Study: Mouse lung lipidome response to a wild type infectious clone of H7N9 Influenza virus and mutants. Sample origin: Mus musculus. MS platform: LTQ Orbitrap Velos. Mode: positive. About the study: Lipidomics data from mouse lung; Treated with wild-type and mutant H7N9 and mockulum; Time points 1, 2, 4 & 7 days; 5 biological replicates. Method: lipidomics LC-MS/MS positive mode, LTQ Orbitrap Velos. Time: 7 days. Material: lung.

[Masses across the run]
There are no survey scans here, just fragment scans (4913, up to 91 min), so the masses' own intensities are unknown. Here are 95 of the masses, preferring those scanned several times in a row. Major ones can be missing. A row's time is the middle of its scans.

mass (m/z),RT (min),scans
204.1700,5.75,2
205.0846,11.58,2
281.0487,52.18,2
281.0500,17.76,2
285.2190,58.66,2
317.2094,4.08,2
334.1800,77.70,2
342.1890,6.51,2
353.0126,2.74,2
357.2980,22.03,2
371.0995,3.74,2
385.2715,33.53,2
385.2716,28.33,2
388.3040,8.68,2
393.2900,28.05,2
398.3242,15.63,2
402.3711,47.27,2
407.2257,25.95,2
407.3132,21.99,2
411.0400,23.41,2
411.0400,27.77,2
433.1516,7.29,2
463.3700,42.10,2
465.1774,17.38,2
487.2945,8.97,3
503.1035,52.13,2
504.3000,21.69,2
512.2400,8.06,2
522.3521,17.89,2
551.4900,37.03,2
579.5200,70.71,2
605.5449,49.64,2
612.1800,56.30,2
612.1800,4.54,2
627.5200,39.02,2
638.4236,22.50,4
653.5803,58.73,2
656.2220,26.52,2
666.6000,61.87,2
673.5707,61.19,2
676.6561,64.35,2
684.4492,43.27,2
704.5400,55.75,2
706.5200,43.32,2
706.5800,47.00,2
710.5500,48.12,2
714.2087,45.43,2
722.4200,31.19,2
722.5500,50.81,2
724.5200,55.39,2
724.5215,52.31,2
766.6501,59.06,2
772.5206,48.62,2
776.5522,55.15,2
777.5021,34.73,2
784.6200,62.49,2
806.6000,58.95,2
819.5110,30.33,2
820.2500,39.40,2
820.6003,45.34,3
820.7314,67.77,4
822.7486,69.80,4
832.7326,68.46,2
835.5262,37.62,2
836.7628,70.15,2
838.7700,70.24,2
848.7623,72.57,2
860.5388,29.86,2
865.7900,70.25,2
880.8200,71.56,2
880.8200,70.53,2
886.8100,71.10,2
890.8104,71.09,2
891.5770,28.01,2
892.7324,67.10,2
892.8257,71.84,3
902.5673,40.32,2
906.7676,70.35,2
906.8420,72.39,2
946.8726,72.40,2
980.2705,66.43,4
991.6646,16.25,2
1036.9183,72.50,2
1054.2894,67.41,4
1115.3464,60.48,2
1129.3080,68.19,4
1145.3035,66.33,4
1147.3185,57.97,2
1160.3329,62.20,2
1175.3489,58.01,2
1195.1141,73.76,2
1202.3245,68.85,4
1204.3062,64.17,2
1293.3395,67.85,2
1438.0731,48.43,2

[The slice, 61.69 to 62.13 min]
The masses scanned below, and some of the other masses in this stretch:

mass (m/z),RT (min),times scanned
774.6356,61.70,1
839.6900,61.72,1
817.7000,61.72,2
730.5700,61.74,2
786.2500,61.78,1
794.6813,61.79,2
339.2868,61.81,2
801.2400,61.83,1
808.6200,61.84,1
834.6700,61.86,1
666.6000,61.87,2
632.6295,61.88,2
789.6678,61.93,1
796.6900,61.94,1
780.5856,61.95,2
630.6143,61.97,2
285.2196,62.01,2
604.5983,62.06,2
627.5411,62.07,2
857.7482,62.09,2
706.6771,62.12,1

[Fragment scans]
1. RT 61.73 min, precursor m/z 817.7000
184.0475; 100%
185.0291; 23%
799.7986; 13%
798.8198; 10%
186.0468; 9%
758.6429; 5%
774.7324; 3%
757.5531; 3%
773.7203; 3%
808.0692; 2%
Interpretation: Best ion formula, uncertain: C47H96N2O6P+. The selected precursor is its M+2 isotope peak.

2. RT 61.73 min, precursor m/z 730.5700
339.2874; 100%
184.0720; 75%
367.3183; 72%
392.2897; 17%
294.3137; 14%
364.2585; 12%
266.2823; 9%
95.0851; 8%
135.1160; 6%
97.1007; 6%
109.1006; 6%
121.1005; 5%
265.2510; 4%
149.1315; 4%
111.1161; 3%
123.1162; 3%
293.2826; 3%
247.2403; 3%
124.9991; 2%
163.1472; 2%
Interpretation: The ion is C41H81NO7P+. Confidence 0.99. Class: Glycerophospholipids.
Assigned peaks: 95.0851 C7H11+; 97.1007 C7H13+; 109.1006 C8H13+; 121.1005 C9H13+; 135.1160 C10H15+; 149.1315 C11H17+; 184.0720 C5H15NO4P+; 265.2510 C18H33O+; 266.2823 C18H36N+; 294.3137 C20H40N+; 339.2874 C21H39O3+; 364.2585 C18H39NO4P+; 367.3183 C23H43O3+; 392.2897 C20H43NO4P+

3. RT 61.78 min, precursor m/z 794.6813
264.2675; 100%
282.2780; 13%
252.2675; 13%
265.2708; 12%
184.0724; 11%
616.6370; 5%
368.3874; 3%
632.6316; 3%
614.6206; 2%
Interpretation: Likely formula C48H93NO8 ([M+H-H2O]+, ion C48H92NO7+). Confidence 0.99. Class: Sphingolipids.
Assigned peaks: 252.2675 C17H34N+; 264.2675 C18H34N+; 282.2780 C18H36NO+; 616.6370 C42H82NO+

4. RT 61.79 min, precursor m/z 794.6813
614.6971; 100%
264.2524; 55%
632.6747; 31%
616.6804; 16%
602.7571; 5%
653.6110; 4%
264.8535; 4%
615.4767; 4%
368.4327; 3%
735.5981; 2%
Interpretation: The ion is C48H92NO7+. This scan alone may not settle the call.

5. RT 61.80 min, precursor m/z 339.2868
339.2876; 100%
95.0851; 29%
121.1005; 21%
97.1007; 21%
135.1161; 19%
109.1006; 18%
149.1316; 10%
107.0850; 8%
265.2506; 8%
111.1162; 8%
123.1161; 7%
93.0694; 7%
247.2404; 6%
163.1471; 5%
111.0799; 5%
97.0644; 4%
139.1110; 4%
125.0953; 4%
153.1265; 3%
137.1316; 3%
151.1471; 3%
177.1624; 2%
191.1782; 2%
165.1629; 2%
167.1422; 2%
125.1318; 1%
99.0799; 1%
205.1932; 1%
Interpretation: The ion is C21H39O3+. May be an in-source fragment. Confidence 1.00.
Assigned peaks: 93.0694 C7H9+; 95.0851 C7H11+; 97.0644 C6H9O+; 97.1007 C7H13+; 107.0850 C8H11+; 109.1006 C8H13+; 111.0799 C7H11O+; 111.1162 C8H15+; 121.1005 C9H13+; 123.1161 C9H15+; 125.0953 C8H13O+; 135.1161 C10H15+; 137.1316 C10H17+; 139.1110 C9H15O+; 149.1316 C11H17+; 151.1471 C11H19+; 153.1265 C10H17O+; 163.1471 C12H19+; 165.1629 C12H21+; 167.1422 C11H19O+; 177.1624 C13H21+; 191.1782 C14H23+; 247.2404 C18H31+ loss of C3H8O3; 265.2506 C18H33O+ loss of C3H6O2; 339.2876 C21H39O3+ (precursor)

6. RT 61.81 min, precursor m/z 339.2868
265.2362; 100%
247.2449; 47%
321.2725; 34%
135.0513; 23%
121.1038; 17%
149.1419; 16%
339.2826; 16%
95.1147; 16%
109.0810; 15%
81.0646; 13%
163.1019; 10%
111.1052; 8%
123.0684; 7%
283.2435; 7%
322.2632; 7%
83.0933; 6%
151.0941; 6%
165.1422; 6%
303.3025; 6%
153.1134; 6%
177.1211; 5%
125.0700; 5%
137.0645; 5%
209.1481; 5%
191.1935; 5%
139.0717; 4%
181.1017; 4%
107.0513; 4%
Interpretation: The ion is C21H39O3+. This scan alone may not settle the call. Some main peaks are unassigned, so the spectrum may be mixed.

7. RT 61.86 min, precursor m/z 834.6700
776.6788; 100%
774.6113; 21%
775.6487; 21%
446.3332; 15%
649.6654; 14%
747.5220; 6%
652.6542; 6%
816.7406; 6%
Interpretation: Tentatively the lipid HexCer 42:1;O2 (C48H93NO8, [M+Na]+). Another ion of the same compound would help confirm this. Confidence 0.63.
Assigned peaks: 652.6542 C42H86NO3+

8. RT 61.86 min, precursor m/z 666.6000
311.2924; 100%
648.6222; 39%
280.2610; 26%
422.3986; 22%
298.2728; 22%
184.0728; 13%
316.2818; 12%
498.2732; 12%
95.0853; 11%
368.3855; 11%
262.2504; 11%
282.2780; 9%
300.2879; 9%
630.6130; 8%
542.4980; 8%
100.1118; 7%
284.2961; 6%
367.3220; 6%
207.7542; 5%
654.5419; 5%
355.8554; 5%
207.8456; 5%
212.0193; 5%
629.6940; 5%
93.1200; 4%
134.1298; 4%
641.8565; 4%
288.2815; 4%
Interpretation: The ion is C41H80NO5+. Confidence 0.97. Class: Glycerolipids.
Assigned peaks: 95.0853 C7H11+; 262.2504 C18H32N+; 280.2610 C18H34NO+; 282.2780 C18H36NO+; 298.2728 C18H36NO2+; 300.2879 C18H38NO2+; 311.2924 C20H39O2+; 316.2818 C18H38NO3+; 368.3855 C24H50NO+; 422.3986 C27H52NO2+

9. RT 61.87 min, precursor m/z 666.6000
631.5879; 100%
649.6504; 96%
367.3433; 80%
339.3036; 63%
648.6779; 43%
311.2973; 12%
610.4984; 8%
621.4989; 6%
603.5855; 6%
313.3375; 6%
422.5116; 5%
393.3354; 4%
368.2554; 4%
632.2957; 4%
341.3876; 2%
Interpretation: Best ion formula, uncertain: C41H80NO5+. Confidence 0.54.
Assigned peaks: 339.3036 C25H39+; 393.3354 C25H45O3+; 631.5879 C41H77NO3+•

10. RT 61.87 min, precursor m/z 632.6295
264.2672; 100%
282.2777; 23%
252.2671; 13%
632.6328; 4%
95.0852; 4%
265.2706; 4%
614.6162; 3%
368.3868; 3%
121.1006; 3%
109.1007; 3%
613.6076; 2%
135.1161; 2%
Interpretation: Level 3: Cer 18:1;O2/24:0 | C42H83NO3 | [M+H-H2O]+. Double-bond positions are not determined.
Assigned peaks: 252.2671 C17H34N+; 264.2672 C18H34N+; 282.2777 C18H36NO+; 632.6328 C42H82NO2+ (precursor)

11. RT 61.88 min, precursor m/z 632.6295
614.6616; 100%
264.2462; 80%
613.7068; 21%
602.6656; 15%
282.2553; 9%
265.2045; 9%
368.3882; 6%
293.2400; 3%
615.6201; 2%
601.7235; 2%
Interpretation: The ion is C42H82NO2+. This scan alone may not settle the call. Some main peaks are unassigned, so the spectrum may be mixed.

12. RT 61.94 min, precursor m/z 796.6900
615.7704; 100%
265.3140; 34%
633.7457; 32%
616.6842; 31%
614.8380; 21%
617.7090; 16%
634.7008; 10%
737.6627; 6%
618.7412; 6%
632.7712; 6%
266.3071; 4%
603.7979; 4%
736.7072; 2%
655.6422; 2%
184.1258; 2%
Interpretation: Best ion formula, uncertain: C48H92NO7+. The selected precursor is its M+2 isotope peak.

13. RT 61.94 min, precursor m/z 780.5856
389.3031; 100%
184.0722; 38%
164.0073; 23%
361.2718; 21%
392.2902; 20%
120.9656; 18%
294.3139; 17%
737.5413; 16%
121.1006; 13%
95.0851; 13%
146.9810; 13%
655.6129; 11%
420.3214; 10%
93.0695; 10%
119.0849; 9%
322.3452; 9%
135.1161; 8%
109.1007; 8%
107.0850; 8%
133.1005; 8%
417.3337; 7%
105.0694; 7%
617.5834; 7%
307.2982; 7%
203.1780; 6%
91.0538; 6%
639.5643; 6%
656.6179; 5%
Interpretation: The ion is C45H83NO7P+. Confidence 1.00. Class: Glycerophospholipids.
Assigned peaks: 91.0538 C7H7+; 93.0695 C7H9+; 95.0851 C7H11+; 105.0694 C8H9+; 107.0850 C8H11+; 109.1007 C8H13+; 119.0849 C9H11+; 121.1006 C9H13+; 133.1005 C10H13+; 135.1161 C10H15+; 184.0722 C5H15NO4P+; 203.1780 C15H23+; 294.3139 C20H40N+; 307.2982 C21H39O+; 322.3452 C22H44N+; 361.2718 C23H37O3+; 389.3031 C25H41O3+; 392.2902 C20H43NO4P+; 417.3337 C27H45O3+; 420.3214 C22H47NO4P+; 617.5834 C41H77O3+; 639.5643 C43H75O3+; 737.5413 C43H78O7P+ loss of C2H5N

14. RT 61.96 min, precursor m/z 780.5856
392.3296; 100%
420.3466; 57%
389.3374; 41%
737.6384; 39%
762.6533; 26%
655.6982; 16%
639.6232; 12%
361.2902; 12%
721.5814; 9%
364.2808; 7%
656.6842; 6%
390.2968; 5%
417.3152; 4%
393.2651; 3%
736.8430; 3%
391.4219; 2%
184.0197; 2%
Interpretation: Best ion formula, uncertain: C45H83NO7P+. Confidence 0.76. Class: Glycerophospholipids.
Assigned peaks: 389.3374 C26H45O2+; 390.2968 C24H40NO3+; 392.3296 C28H42N+; 417.3152 C30H41O+; 420.3466 C26H46NO3+

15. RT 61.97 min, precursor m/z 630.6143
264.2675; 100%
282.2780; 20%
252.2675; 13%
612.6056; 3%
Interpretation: Likely formula C42H81NO3 ([M+H-H2O]+, ion C42H80NO2+). Confidence 1.00. Class: Sphingolipids.
Assigned peaks: 252.2675 C17H34N+; 264.2675 C18H34N+; 282.2780 C18H36NO+

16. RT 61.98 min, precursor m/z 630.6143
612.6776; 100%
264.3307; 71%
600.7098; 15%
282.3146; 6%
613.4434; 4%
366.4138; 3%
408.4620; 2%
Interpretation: The ion is C42H80NO2+. This scan alone may not settle the call. Some main peaks are unassigned, so the spectrum may be mixed.

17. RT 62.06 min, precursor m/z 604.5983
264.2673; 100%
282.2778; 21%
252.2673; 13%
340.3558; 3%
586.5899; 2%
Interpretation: ceramide; Cer 18:1;O2/22:0; C40H79NO3; [M+H-H2O]+. Double-bond positions are not determined.
Assigned peaks: 252.2673 C17H34N+; 264.2673 C18H34N+; 282.2778 C18H36NO+

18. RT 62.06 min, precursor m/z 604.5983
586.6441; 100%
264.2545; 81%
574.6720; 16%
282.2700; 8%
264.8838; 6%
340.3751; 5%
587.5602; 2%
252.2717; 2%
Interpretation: The ion is C40H78NO2+. This scan alone may not settle the call. Some main peaks are unassigned, so the spectrum may be mixed.

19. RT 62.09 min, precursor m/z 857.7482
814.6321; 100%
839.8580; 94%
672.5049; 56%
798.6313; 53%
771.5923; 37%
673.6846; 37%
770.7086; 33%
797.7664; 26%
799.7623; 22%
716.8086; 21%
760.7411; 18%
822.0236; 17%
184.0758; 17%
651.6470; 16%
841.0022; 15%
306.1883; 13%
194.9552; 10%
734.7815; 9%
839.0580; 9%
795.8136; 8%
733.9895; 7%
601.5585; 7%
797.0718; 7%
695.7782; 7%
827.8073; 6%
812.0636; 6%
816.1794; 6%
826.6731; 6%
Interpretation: Best ion formula, uncertain: C50H101N2O8+. Some main peaks are unassigned, so the spectrum may be mixed.

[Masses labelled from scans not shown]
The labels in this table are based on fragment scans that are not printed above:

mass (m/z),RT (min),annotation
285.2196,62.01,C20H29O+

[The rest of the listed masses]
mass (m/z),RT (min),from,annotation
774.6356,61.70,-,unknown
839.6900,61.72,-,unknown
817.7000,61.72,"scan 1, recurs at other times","perhaps an isotope peak of C47H96N2O6P+ (perhaps background, or a peak's tail)"
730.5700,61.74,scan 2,C41H81NO7P+
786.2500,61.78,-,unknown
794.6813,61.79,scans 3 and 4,probably C48H93NO8 [M+H-H2O]+
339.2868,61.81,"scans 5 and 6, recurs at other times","C21H39O3+ (perhaps background, or a peak's tail)"
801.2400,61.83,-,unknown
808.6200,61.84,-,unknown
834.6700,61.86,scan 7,"tentatively HexCer 42:1;O2, C48H93NO8 [M+Na]+"
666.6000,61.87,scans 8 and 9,C41H80NO5+
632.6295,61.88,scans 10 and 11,"Cer 18:1;O2/24:0, C42H83NO3 [M+H-H2O]+"
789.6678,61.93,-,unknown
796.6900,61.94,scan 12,perhaps an isotope peak of C48H92NO7+
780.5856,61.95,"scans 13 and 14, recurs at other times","C45H83NO7P+ (perhaps background, or a peak's tail)"
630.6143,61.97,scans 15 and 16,probably C42H81NO3 [M+H-H2O]+
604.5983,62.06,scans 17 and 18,"Cer 18:1;O2/22:0, C40H79NO3 [M+H-H2O]+"
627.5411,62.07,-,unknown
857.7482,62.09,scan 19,tentatively C50H101N2O8+ (the spectrum may be mixed)
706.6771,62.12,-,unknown